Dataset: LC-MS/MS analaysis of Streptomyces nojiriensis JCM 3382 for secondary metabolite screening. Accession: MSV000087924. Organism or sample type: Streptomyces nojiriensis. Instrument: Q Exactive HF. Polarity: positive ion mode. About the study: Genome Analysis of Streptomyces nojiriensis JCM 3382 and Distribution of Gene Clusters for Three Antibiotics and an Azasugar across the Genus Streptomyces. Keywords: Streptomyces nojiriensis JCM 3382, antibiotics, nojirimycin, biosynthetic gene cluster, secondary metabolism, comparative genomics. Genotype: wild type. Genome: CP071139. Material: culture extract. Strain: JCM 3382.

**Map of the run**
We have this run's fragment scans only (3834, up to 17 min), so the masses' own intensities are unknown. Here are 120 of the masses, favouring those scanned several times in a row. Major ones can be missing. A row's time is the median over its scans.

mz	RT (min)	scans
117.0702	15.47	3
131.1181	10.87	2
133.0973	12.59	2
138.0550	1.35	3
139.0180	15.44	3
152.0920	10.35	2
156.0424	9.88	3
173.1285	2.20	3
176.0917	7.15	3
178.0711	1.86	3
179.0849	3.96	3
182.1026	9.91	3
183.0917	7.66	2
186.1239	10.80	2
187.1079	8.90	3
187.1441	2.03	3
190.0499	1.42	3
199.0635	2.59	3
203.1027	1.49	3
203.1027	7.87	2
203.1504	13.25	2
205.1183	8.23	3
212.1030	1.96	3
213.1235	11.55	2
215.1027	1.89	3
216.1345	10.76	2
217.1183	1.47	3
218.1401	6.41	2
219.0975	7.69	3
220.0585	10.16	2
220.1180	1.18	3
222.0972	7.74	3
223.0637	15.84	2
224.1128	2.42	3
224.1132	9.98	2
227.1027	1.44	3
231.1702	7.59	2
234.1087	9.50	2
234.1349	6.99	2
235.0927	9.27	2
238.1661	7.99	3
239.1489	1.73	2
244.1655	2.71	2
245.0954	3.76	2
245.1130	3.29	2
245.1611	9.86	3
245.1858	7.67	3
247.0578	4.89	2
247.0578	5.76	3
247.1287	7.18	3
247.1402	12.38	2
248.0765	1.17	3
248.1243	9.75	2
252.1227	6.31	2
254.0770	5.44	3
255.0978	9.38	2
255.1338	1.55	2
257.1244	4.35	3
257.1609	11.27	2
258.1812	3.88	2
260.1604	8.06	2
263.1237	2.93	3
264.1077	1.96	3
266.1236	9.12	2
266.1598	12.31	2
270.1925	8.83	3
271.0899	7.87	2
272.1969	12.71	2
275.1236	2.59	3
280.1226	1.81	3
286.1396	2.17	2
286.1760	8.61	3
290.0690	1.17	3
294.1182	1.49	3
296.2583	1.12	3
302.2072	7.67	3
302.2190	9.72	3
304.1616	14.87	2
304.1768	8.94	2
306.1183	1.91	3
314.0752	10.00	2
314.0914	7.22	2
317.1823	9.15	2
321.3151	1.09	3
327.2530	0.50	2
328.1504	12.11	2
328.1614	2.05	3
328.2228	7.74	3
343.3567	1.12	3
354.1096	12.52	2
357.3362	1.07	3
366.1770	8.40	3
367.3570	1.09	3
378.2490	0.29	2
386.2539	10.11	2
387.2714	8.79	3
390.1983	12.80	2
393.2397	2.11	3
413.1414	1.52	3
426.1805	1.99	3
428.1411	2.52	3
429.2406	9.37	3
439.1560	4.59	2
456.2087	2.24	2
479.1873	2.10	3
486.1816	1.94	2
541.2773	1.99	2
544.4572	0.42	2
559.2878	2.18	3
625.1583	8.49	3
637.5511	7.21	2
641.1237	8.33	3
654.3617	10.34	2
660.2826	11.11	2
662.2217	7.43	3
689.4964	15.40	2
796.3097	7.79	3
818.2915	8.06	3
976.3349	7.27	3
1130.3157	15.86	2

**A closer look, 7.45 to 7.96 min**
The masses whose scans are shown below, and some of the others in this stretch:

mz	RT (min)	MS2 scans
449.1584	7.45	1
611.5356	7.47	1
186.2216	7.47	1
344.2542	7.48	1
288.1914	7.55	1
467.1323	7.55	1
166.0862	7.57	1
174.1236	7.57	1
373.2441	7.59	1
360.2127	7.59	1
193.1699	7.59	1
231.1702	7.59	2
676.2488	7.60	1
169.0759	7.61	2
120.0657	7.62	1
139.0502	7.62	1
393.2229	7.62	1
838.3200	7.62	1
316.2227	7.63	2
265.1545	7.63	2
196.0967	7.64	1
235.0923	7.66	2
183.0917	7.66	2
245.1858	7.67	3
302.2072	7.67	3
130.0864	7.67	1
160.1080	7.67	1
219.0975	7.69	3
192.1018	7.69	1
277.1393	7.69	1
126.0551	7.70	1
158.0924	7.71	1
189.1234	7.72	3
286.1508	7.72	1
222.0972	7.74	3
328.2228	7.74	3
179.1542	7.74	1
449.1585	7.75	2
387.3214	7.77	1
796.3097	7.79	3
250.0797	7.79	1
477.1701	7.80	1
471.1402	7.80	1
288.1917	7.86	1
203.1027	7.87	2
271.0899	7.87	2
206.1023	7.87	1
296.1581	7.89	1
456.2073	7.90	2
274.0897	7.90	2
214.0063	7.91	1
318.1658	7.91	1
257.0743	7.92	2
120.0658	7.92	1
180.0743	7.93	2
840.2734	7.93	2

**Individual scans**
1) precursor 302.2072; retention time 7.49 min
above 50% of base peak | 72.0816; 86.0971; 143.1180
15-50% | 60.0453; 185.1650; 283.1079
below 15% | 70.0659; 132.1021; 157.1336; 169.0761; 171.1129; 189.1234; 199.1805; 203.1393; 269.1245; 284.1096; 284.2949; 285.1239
C14H28N3O4+; most likely C14H27N3O4 as [M+H]+. No structure assigned. Confidence 0.91.
Peak assignments: 60.0453 C2H6NO+; 70.0659 C4H8N+; 72.0816 C4H10N+; 86.0971 C5H12N+; 132.1021 C6H14NO2+; 143.1180 C7H15N2O+; 157.1336 C8H17N2O+; 171.1129 C8H15N2O2+; 185.1650 C10H21N2O+; 189.1234 C8H17N2O3+; 199.1805 C11H23N2O+; 203.1393 C9H19N2O3+ (C5H9NO lost)

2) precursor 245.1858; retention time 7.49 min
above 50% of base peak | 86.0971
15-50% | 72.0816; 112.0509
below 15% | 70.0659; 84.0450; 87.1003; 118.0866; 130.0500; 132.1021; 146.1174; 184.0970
C12H25N2O3+; most likely C12H24N2O3 as [M+H]+. No structure assigned. Confidence 0.94. Class: Carboxylic acids and derivatives.
Candidates for C12H24N2O3 [M+H]+, with the chance of each: Isoleucylisoleucine, CCC(C)C(N)C(=O)NC(C(=O)O)C(C)CC (6%); Leucylleucine, CC(C)CC(N)C(=O)NC(CC(C)C)C(=O)O (5%); H-Leu-Ile-OH, CCC(C)C(NC(=O)C(N)CC(C)C)C(=O)O (5%); H-Ile-Leu-OH, CCC(C)C(N)C(=O)NC(CC(C)C)C(=O)O (4%); none of these (80%)
Peak assignments: 70.0659 C4H8N+; 72.0816 C4H10N+; 84.0450 C4H6NO+; 86.0971 C5H12N+; 118.0866 C5H12NO2+; 132.1021 C6H14NO2+

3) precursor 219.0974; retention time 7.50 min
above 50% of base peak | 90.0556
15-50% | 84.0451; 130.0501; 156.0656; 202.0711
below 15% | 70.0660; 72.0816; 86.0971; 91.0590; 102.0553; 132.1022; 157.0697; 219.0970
Tentatively CC(NC(=O)CCC(N)C(=O)O)C(=O)O (C8H14N2O5, [M+H]+). Confidence 0.65.
Candidates for C8H14N2O5 [M+H]+, with the chance of each: CC(NC(=O)CCC(N)C(=O)O)C(=O)O (65%); none of these (35%)
Peak assignments: 70.0660 C4H8N+; 72.0816 C4H10N+; 84.0451 C4H6NO+; 86.0971 C5H12N+; 90.0556 C3H8NO2+; 130.0501 C5H8NO3+ (C3H7NO2 lost); 156.0656 C7H10NO3+ (CH5NO2 lost); 202.0711 C8H12NO5+ (NH3 lost); 219.0970 precursor

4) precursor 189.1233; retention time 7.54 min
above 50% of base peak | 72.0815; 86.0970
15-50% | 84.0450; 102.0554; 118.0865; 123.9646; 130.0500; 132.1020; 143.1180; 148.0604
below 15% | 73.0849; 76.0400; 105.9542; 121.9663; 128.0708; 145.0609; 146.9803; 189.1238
C8H17N2O3+; most likely C8H16N2O3 as [M+H]+. No structure assigned. Confidence 0.95.
Peak assignments: 72.0815 C4H10N+; 76.0400 C2H6NO2+; 84.0450 C4H6NO+; 86.0970 C5H12N+; 102.0554 C4H8NO2+ (C4H9NO lost); 118.0865 C5H12NO2+ (C3H5NO lost); 128.0708 C6H10NO2+ (C2H7NO lost); 130.0500 C5H8NO3+ (C3H9N lost); 132.1020 C6H14NO2+ (C2H3NO lost); 143.1180 C7H15N2O+ (CH2O2 lost); 189.1238 precursor

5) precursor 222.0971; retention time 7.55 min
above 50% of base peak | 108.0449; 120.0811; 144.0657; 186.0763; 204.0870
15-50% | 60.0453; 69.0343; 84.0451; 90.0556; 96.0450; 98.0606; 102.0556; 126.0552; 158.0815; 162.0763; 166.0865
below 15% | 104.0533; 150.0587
C8H16NO6+; most likely C8H15NO6 as [M+H]+. No structure assigned. Confidence 0.99.
Peak assignments: 60.0453 C2H6NO+; 69.0343 C4H5O+; 84.0451 C4H6NO+; 90.0556 C3H8NO2+; 96.0450 C5H6NO+; 98.0606 C5H8NO+; 102.0556 C4H8NO2+; 108.0449 C6H6NO+; 126.0552 C6H8NO2+; 144.0657 C6H10NO3+ (C2H6O3 lost); 158.0815 C7H12NO3+ (CH2O2 + H2O lost); 162.0763 C6H12NO4+ (C2H4O2 lost); 186.0763 C8H12NO4+ (2 H2O lost); 204.0870 C8H14NO5+ (H2O lost)

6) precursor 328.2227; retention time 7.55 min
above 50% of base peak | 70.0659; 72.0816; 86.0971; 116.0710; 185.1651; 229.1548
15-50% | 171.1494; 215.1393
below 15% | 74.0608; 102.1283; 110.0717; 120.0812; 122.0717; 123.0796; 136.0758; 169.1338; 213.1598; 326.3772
C16H30N3O4+; most likely C16H29N3O4 as [M+H]+. No structure assigned. Confidence 0.94.
Candidates for C16H29N3O4 [M+H]+, with the chance of each: Ile-Val-Pro, CCC(C)C(N)C(=O)NC(C(=O)N1CCCC1C(=O)O)C(C)C (10%); Val-Ile-Pro, CCC(C)C(NC(=O)C(N)C(C)C)C(=O)N1CCCC1C(=O)O (8%); Leu-Val-Pro, CC(C)CC(N)C(=O)NC(C(=O)N1CCCC1C(=O)O)C(C)C (6%); Val-Leu-Pro, CC(C)CC(NC(=O)C(N)C(C)C)C(=O)N1CCCC1C(=O)O (4%); none of these (72%)
Peak assignments: 70.0659 C4H8N+; 72.0816 C4H10N+; 74.0608 C3H8NO+; 86.0971 C5H12N+; 102.1283 C6H16N+; 110.0717 C5H8N3+; 116.0710 C5H10NO2+; 120.0812 C8H10N+; 122.0717 C6H8N3+; 136.0758 C8H10NO+; 169.1338 C9H17N2O+; 171.1494 C9H19N2O+; 185.1651 C10H21N2O+; 213.1598 C11H21N2O2+; 215.1393 C10H19N2O3+; 229.1548 C11H21N2O3+ (C5H9NO lost)

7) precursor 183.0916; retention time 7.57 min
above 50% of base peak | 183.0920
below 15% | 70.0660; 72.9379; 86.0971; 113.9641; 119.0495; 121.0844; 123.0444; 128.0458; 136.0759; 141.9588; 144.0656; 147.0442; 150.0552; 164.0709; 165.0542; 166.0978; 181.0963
Best ion formula, uncertain: C12H11N2+. The call may need more than this one scan.

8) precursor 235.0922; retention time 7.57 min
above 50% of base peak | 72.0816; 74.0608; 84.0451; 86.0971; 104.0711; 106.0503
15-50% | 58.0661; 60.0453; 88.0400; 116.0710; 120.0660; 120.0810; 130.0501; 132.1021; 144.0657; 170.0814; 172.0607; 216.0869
Best ion formula, uncertain: C8H15N2O6+. The call may need more than this one scan. Confidence 0.69.
Candidates for C8H14N2O6 [M+H]+, with the chance of each: NC(CCC(=O)NC(CO)C(=O)O)C(=O)O (47%); none of these (53%)
Peak assignments: 58.0661 C3H8N+; 60.0453 C2H6NO+; 72.0816 C4H10N+; 74.0608 C3H8NO+; 84.0451 C4H6NO+; 86.0971 C5H12N+; 88.0400 C3H6NO2+; 104.0711 C4H10NO2+; 106.0503 C3H8NO3+; 116.0710 C5H10NO2+; 120.0660 C4H10NO3+; 130.0501 C5H8NO3+; 132.1021 C6H14NO2+; 144.0657 C6H10NO3+ (C2H5NO3 lost); 172.0607 C7H10NO4+ (CH5NO2 lost)

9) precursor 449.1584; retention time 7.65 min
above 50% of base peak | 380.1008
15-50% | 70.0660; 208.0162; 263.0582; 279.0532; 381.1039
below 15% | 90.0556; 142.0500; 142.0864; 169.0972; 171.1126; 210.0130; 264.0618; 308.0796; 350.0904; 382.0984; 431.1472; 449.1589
Level 3: related to the [M+H]+ ion of a known compound, Cn1cc(C2=NC(C)(C(=O)NC(C(=O)O)C3CCCN3)CO2)c2c(O)cc(Cl)cc21, with +CH2 (+14.0157 Da). Formula C21H25ClN4O5, [M+H]+. The link is tentative.
Peak assignments: 70.0660 C4H8N+; 142.0864 C7H12NO2+; 169.0972 C8H13N2O2+; 171.1126 C8H15N2O2+; 208.0162 C10H7ClNO2+; 263.0582 C13H12ClN2O2+; 279.0532 C13H12ClN2O3+; 308.0796 C14H15ClN3O3+; 350.0904 C16H17ClN3O4+ (C5H9NO lost); 380.1008 C17H19ClN3O5+ (C4H7N lost); 449.1589 precursor

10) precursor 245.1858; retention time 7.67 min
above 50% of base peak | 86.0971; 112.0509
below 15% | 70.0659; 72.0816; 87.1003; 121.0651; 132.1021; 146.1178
C12H25N2O3+; most likely C12H24N2O3 as [M+H]+. No structure assigned. Confidence 0.91.
Candidates for C12H24N2O3 [M+H]+, with the chance of each: H-Leu-Ile-OH, CCC(C)C(NC(=O)C(N)CC(C)C)C(=O)O (12%); none of these (88%)
Peak assignments: 70.0659 C4H8N+; 72.0816 C4H10N+; 86.0971 C5H12N+; 121.0651 C8H9O+; 132.1021 C6H14NO2+; 146.1178 C7H16NO2+ (C5H9NO lost)

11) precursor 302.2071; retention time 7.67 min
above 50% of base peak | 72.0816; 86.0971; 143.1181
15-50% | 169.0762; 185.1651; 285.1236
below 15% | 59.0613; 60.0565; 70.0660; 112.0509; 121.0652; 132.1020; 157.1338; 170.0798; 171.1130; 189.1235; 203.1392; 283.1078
C14H28N3O4+; most likely C14H27N3O4 as [M+H]+. No structure assigned. Confidence 0.91.
Peak assignments: 59.0613 C2H7N2+; 70.0660 C4H8N+; 72.0816 C4H10N+; 86.0971 C5H12N+; 112.0509 C4H6N3O+; 121.0652 C8H9O+; 132.1020 C6H14NO2+; 143.1181 C7H15N2O+; 157.1338 C8H17N2O+; 171.1130 C8H15N2O2+; 185.1651 C10H21N2O+; 189.1235 C8H17N2O3+; 203.1392 C9H19N2O3+ (C5H9NO lost)

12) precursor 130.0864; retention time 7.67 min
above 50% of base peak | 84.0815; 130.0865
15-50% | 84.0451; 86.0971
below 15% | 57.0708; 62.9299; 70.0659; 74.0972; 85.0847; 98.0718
Tentatively Pipecolic acid, O=C(O)C1CCCCN1 (C6H11NO2, [M+H]+). Confidence 0.67.
Candidates for C6H11NO2 [M+H]+, with the chance of each: Pipecolic acid, O=C(O)C1CCCCN1 (67%); none of these (33%)
Peak assignments: 57.0708 C4H9+ (C2H3NO2 lost); 70.0659 C4H8N+ (C2H4O2 lost); 74.0972 C4H12N+ (C2O2 lost); 84.0451 C4H6NO+ (C2H6O lost); 84.0815 C5H10N+ (CH2O2 lost); 86.0971 C5H12N+ (CO2 lost); 130.0865 precursor

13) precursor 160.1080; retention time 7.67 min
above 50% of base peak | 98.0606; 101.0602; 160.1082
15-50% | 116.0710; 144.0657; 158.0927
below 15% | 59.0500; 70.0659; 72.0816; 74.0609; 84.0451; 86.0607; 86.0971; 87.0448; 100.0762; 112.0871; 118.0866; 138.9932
C6H14N3O2+; most likely C6H13N3O2 as [M+H]+. No structure assigned. Confidence 0.92.
Peak assignments: 59.0500 C3H7O+; 70.0659 C4H8N+ (C2H6N2O2 lost); 72.0816 C4H10N+ (C2H4N2O2 lost); 74.0609 C3H8NO+ (C3H6N2O lost); 84.0451 C4H6NO+ (C2H8N2O lost); 86.0607 C4H8NO+ (C2H6N2O lost); 86.0971 C5H12N+ (CH2N2O2 lost); 87.0448 C4H7O2+ (C2H7N3 lost); 98.0606 C5H8NO+ (CH6N2O lost); 100.0762 C5H10NO+ (CH4N2O lost); 101.0602 C5H9O2+ (CH5N3 lost); 112.0871 C5H10N3+ (CH4O2 lost); 116.0710 C5H10NO2+ (CH4N2 lost); 118.0866 C5H12NO2+ (CH2N2 lost); 160.1082 precursor

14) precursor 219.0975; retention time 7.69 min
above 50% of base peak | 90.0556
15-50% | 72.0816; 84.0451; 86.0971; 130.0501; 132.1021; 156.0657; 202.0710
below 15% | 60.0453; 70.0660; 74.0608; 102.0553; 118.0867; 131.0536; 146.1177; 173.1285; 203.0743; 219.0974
Tentatively CC(NC(=O)CCC(N)C(=O)O)C(=O)O (C8H14N2O5, [M+H]+). Confidence 0.63. Class: Carboxylic acids and derivatives.
Candidates for C8H14N2O5 [M+H]+, with the chance of each: CC(NC(=O)CCC(N)C(=O)O)C(=O)O (63%); none of these (37%)
Peak assignments: 60.0453 C2H6NO+; 70.0660 C4H8N+; 72.0816 C4H10N+; 74.0608 C3H8NO+; 84.0451 C4H6NO+; 86.0971 C5H12N+; 90.0556 C3H8NO2+; 118.0867 C5H12NO2+; 130.0501 C5H8NO3+ (C3H7NO2 lost); 132.1021 C6H14NO2+ (C2HNO3 lost); 156.0657 C7H10NO3+ (CH5NO2 lost); 202.0710 C8H12NO5+ (NH3 lost); 219.0974 precursor

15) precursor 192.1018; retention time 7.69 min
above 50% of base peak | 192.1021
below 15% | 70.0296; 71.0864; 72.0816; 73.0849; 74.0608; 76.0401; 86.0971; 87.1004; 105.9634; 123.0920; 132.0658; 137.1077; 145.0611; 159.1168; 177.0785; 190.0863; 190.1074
Best ion formula, uncertain: C11H14NO2+.

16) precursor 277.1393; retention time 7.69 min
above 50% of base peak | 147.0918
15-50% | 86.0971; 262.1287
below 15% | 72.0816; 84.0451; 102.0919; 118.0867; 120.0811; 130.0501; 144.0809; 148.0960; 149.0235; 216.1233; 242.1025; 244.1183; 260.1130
Best ion formula, uncertain: C11H21N2O6+. Confidence 0.63. Class: Carboxylic acids and derivatives.
Peak assignments: 72.0816 C4H10N+; 86.0971 C5H12N+; 102.0919 C5H12NO+; 118.0867 C5H12NO2+; 120.0811 C8H10N+; 147.0918 C9H11N2+; 216.1233 C10H18NO4+ (CH3NO2 lost); 242.1025 C11H16NO5+ (H2O + NH3 lost); 260.1130 C11H18NO6+ (NH3 lost)

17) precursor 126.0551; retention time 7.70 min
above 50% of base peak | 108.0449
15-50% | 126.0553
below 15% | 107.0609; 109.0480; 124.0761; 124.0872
Composition C6H8NO2+; not identified further. May be an in-source fragment. Confidence 0.96.
Peak assignments: 108.0449 C6H6NO+ (H2O lost); 126.0553 precursor

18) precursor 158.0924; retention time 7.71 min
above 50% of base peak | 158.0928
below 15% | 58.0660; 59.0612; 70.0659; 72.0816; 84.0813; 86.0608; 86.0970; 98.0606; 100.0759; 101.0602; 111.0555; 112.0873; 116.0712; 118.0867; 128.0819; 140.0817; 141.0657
C6H12N3O2+; most likely C6H11N3O2 as [M+H]+. No structure assigned. Confidence 0.79.
Candidates for C6H11N3O2 [M+H]+, with the chance of each: 2-(4,5-dioxopentyl)guanidine, NC(N)=NCCCC(=O)C=O (11%); none of these (89%)
Peak assignments: 58.0660 C3H8N+; 59.0612 C2H7N2+ (C4H5NO2 lost); 70.0659 C4H8N+ (C2H4N2O2 lost); 72.0816 C4H10N+ (C2H2N2O2 lost); 84.0813 C5H10N+ (CH2N2O2 lost); 86.0608 C4H8NO+ (C2H4N2O lost); 86.0970 C5H12N+ (CN2O2 lost); 98.0606 C5H8NO+ (CH4N2O lost); 100.0759 C5H10NO+ (CH2N2O lost); 101.0602 C5H9O2+ (CH3N3 lost); 111.0555 C5H7N2O+ (CH5NO lost); 112.0873 C5H10N3+ (CH2O2 lost); 116.0712 C5H10NO2+ (CH2N2 lost); 118.0867 C5H12NO2+ (CN2 lost); 128.0819 C5H10N3O+ (CH2O lost); 140.0817 C6H10N3O+ (H2O lost); 141.0657 C6H9N2O2+ (NH3 lost); 158.0928 precursor

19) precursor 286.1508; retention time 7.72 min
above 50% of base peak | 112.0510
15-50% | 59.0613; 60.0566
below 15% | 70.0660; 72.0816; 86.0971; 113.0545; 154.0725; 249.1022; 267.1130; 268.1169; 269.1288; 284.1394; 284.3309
Best ion formula, uncertain: C11H20N5O4+. Confidence 0.59.
Peak assignments: 59.0613 C2H7N2+; 72.0816 C4H10N+; 86.0971 C5H12N+; 112.0510 C4H6N3O+; 154.0725 C5H8N5O+

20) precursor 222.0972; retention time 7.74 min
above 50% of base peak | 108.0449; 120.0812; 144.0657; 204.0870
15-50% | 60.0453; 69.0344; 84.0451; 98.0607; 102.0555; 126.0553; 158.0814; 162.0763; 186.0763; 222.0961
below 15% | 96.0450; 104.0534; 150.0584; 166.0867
C8H16NO6+; most likely C8H15NO6 as [M+H]+. No structure assigned. Confidence 0.99.
Peak assignments: 60.0453 C2H6NO+; 69.0344 C4H5O+; 84.0451 C4H6NO+; 96.0450 C5H6NO+; 98.0607 C5H8NO+; 102.0555 C4H8NO2+; 108.0449 C6H6NO+; 126.0553 C6H8NO2+; 144.0657 C6H10NO3+ (C2H6O3 lost); 158.0814 C7H12NO3+ (CH2O2 + H2O lost); 162.0763 C6H12NO4+ (C2H4O2 lost); 186.0763 C8H12NO4+ (2 H2O lost); 204.0870 C8H14NO5+ (H2O lost); 222.0961 precursor

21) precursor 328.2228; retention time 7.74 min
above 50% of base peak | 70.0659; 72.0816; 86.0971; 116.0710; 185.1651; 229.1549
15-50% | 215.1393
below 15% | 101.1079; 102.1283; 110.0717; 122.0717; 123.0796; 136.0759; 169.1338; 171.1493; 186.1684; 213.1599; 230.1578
C16H30N3O4+; most likely C16H29N3O4 as [M+H]+. No structure assigned. Confidence 0.95. Class: Carboxylic acids and derivatives.
Candidates for C16H29N3O4 [M+H]+, with the chance of each: Ile-Val-Pro, CCC(C)C(N)C(=O)NC(C(=O)N1CCCC1C(=O)O)C(C)C (14%); Leu-Val-Pro, CC(C)CC(N)C(=O)NC(C(=O)N1CCCC1C(=O)O)C(C)C (6%); Val-Ile-Pro, CCC(C)C(NC(=O)C(N)C(C)C)C(=O)N1CCCC1C(=O)O (6%); none of these (74%)
Peak assignments: 70.0659 C4H8N+; 72.0816 C4H10N+; 86.0971 C5H12N+; 101.1079 C5H13N2+; 102.1283 C6H16N+; 110.0717 C5H8N3+; 116.0710 C5H10NO2+; 122.0717 C6H8N3+; 136.0759 C8H10NO+; 169.1338 C9H17N2O+; 171.1493 C9H19N2O+; 185.1651 C10H21N2O+; 213.1599 C11H21N2O2+; 215.1393 C10H19N2O3+; 229.1549 C11H21N2O3+ (C5H9NO lost)

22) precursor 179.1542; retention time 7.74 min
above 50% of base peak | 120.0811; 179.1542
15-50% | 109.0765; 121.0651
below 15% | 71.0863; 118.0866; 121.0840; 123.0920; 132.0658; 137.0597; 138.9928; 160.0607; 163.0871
Composition C11H19N2+; not identified further. Confidence 0.99.
Peak assignments: 71.0863 C5H11+; 109.0765 C6H9N2+ (C5H10 lost); 120.0811 C8H10N+ (C3H9N lost); 123.0920 C7H11N2+ (C4H8 lost); 179.1542 precursor

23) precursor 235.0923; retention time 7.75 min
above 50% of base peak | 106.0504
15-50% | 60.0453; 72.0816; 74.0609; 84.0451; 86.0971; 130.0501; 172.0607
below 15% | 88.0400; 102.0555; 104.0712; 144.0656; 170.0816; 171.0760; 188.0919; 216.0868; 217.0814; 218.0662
C8H15N2O6+; most likely C8H14N2O6 as [M+H]+. No structure assigned. Confidence 0.95. Class: Carboxylic acids and derivatives.
Candidates for C8H14N2O6 [M+H]+, with the chance of each: NC(CCC(=O)NC(CO)C(=O)O)C(=O)O (53%); none of these (47%)
Peak assignments: 60.0453 C2H6NO+; 72.0816 C4H10N+; 74.0609 C3H8NO+; 84.0451 C4H6NO+; 86.0971 C5H12N+; 88.0400 C3H6NO2+; 102.0555 C4H8NO2+; 104.0712 C4H10NO2+; 106.0504 C3H8NO3+; 130.0501 C5H8NO3+; 144.0656 C6H10NO3+ (C2H5NO3 lost); 171.0760 C7H11N2O3+ (CH2O2 + H2O lost); 172.0607 C7H10NO4+ (CH5NO2 lost); 218.0662 C8H12NO6+ (NH3 lost)

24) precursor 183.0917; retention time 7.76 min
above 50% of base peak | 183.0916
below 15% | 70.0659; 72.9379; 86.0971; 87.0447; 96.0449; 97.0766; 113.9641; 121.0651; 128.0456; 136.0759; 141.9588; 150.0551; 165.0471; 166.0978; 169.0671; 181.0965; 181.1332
Fragments with one fitting formula: 86.0971 C5H12N+.

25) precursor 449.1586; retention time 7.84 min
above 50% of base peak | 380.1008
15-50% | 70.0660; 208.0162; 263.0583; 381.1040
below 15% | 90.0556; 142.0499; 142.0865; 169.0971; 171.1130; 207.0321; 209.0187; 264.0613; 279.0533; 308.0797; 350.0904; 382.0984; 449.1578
Level 3: related to the [M+H]+ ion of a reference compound, Cn1cc(C2=NC(C)(C(=O)NC(C(=O)O)C3CCCN3)CO2)c2c(O)cc(Cl)cc21, with +CH2 (+14.0157 Da). Likely C21H25ClN4O5, observed as [M+H]+. The formula is firmer than the structure.
Peak assignments: 70.0660 C4H8N+; 142.0865 C7H12NO2+; 169.0971 C8H13N2O2+; 171.1130 C8H15N2O2+; 207.0321 C10H8ClN2O+; 208.0162 C10H7ClNO2+; 263.0583 C13H12ClN2O2+; 279.0533 C13H12ClN2O3+; 308.0797 C14H15ClN3O3+; 350.0904 C16H17ClN3O4+ (C5H9NO lost); 380.1008 C17H19ClN3O5+ (C4H7N lost); 449.1578 precursor

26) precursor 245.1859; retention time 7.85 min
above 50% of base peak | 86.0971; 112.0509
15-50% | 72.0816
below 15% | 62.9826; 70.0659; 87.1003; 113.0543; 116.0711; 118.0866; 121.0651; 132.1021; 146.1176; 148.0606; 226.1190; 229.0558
C12H25N2O3+; most likely C12H24N2O3 as [M+H]+. No structure assigned. Confidence 0.90. Class: Carboxylic acids and derivatives.
Candidates for C12H24N2O3 [M+H]+, with the chance of each: H-Leu-Ile-OH, CCC(C)C(NC(=O)C(N)CC(C)C)C(=O)O (14%); Isoleucylisoleucine, CCC(C)C(N)C(=O)NC(C(=O)O)C(C)CC (8%); none of these (78%)
Peak assignments: 70.0659 C4H8N+; 72.0816 C4H10N+; 86.0971 C5H12N+; 116.0711 C5H10NO2+; 118.0866 C5H12NO2+; 121.0651 C8H9O+; 132.1021 C6H14NO2+

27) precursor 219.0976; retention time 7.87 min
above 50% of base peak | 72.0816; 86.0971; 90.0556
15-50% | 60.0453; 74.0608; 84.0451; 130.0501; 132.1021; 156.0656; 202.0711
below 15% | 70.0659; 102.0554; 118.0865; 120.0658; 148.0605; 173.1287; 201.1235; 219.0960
C8H15N2O5+; most likely C8H14N2O5 as [M+H]+. No structure assigned. Confidence 0.96.
Candidates for C8H14N2O5 [M+H]+, with the chance of each: CC(NC(=O)CCC(N)C(=O)O)C(=O)O (19%); none of these (81%)
Peak assignments: 60.0453 C2H6NO+; 70.0659 C4H8N+; 72.0816 C4H10N+; 74.0608 C3H8NO+; 84.0451 C4H6NO+; 86.0971 C5H12N+; 90.0556 C3H8NO2+; 102.0554 C4H8NO2+; 118.0865 C5H12NO2+; 120.0658 C4H10NO3+ (C4H5NO2 lost); 130.0501 C5H8NO3+ (C3H7NO2 lost); 132.1021 C6H14NO2+ (C2HNO3 lost); 148.0605 C5H10NO4+ (C3H5NO lost); 156.0656 C7H10NO3+ (CH5NO2 lost); 202.0711 C8H12NO5+ (NH3 lost); 219.0960 precursor

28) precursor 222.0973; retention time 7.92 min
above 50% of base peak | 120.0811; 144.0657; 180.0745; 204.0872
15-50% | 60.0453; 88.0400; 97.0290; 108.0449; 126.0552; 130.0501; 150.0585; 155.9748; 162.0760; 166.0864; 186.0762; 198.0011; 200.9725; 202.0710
C8H16NO6+; most likely C8H15NO6 as [M+H]+. No structure assigned. Confidence 0.94.
Peak assignments: 60.0453 C2H6NO+; 88.0400 C3H6NO2+; 97.0290 C5H5O2+; 108.0449 C6H6NO+; 126.0552 C6H8NO2+; 130.0501 C5H8NO3+ (C3H8O3 lost); 144.0657 C6H10NO3+ (C2H6O3 lost); 162.0760 C6H12NO4+ (C2H4O2 lost); 186.0762 C8H12NO4+ (2 H2O lost); 204.0872 C8H14NO5+ (H2O lost)

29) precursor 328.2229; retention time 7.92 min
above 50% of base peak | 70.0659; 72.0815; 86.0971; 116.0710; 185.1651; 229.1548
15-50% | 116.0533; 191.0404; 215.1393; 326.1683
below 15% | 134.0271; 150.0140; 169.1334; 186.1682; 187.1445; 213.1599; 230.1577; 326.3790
C16H30N3O4+; most likely C16H29N3O4 as [M+H]+. No structure assigned. Confidence 0.94. Class: Carboxylic acids and derivatives.
Candidates for C16H29N3O4 [M+H]+, with the chance of each: Ile-Val-Pro, CCC(C)C(N)C(=O)NC(C(=O)N1CCCC1C(=O)O)C(C)C (14%); Leu-Val-Pro, CC(C)CC(N)C(=O)NC(C(=O)N1CCCC1C(=O)O)C(C)C (6%); Val-Ile-Pro, CCC(C)C(NC(=O)C(N)C(C)C)C(=O)N1CCCC1C(=O)O (6%); none of these (74%)
Peak assignments: 70.0659 C4H8N+; 72.0815 C4H10N+; 86.0971 C5H12N+; 116.0710 C5H10NO2+; 169.1334 C9H17N2O+; 185.1651 C10H21N2O+; 187.1445 C9H19N2O2+; 213.1599 C11H21N2O2+; 215.1393 C10H19N2O3+; 229.1548 C11H21N2O3+ (C5H9NO lost)

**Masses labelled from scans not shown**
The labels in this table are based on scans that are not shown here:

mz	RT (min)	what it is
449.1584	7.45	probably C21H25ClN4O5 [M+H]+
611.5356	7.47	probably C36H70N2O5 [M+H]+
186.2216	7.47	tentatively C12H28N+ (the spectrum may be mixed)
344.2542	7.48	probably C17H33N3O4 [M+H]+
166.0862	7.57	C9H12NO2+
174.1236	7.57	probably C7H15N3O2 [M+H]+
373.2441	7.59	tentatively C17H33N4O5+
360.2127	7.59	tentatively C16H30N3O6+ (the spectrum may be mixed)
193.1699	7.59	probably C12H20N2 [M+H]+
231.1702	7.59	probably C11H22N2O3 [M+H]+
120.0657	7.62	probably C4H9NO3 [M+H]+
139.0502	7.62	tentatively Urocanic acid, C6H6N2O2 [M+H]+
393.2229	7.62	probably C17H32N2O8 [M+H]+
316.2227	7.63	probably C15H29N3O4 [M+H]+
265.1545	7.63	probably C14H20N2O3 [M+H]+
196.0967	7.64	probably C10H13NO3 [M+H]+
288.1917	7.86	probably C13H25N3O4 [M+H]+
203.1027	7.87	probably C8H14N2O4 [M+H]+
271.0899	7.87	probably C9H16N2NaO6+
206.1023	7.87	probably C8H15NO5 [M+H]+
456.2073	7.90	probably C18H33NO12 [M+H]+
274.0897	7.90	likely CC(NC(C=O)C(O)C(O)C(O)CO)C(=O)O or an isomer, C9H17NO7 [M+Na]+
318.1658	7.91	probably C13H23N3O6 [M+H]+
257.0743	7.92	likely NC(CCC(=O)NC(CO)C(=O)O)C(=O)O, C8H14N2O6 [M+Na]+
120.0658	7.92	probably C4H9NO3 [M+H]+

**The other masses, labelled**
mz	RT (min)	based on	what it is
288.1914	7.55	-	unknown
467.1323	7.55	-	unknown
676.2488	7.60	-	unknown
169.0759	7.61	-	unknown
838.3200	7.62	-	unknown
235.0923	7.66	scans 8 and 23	probably C8H14N2O6 [M+H]+
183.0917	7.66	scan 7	tentatively C12H11N2+
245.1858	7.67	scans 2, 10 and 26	probably C12H24N2O3 [M+H]+
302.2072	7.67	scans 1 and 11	probably C14H27N3O4 [M+H]+
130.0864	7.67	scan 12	tentatively Pipecolic acid, C6H11NO2 [M+H]+
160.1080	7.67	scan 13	probably C6H13N3O2 [M+H]+
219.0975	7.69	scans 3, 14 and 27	tentatively CC(NC(=O)CCC(N)C(=O)O)C(=O)O, C8H14N2O5 [M+H]+
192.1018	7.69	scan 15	tentatively C11H14NO2+
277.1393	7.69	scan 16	tentatively C11H21N2O6+
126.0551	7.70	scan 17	probably C6H8NO2+
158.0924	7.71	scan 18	probably C6H11N3O2 [M+H]+
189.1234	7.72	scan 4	probably C8H16N2O3 [M+H]+
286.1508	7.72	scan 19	tentatively C11H20N5O4+
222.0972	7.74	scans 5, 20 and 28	probably C8H15NO6 [M+H]+
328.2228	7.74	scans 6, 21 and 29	probably C16H29N3O4 [M+H]+
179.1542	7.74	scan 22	C11H19N2+
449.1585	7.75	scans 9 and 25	probably C21H25ClN4O5 [M+H]+
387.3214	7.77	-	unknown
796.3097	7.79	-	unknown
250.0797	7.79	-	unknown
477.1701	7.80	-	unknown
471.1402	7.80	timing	probably [M+Na]+ of the molecule that gives 449.1585 (C21H25ClN4O5)
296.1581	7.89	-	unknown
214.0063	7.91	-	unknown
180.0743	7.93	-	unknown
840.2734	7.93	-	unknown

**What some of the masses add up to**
- At 7.75 min, 2 masses probably come from one molecule, C21H25ClN4O5: 449.1585 [M+H]+ and 471.1402 [M+Na]+.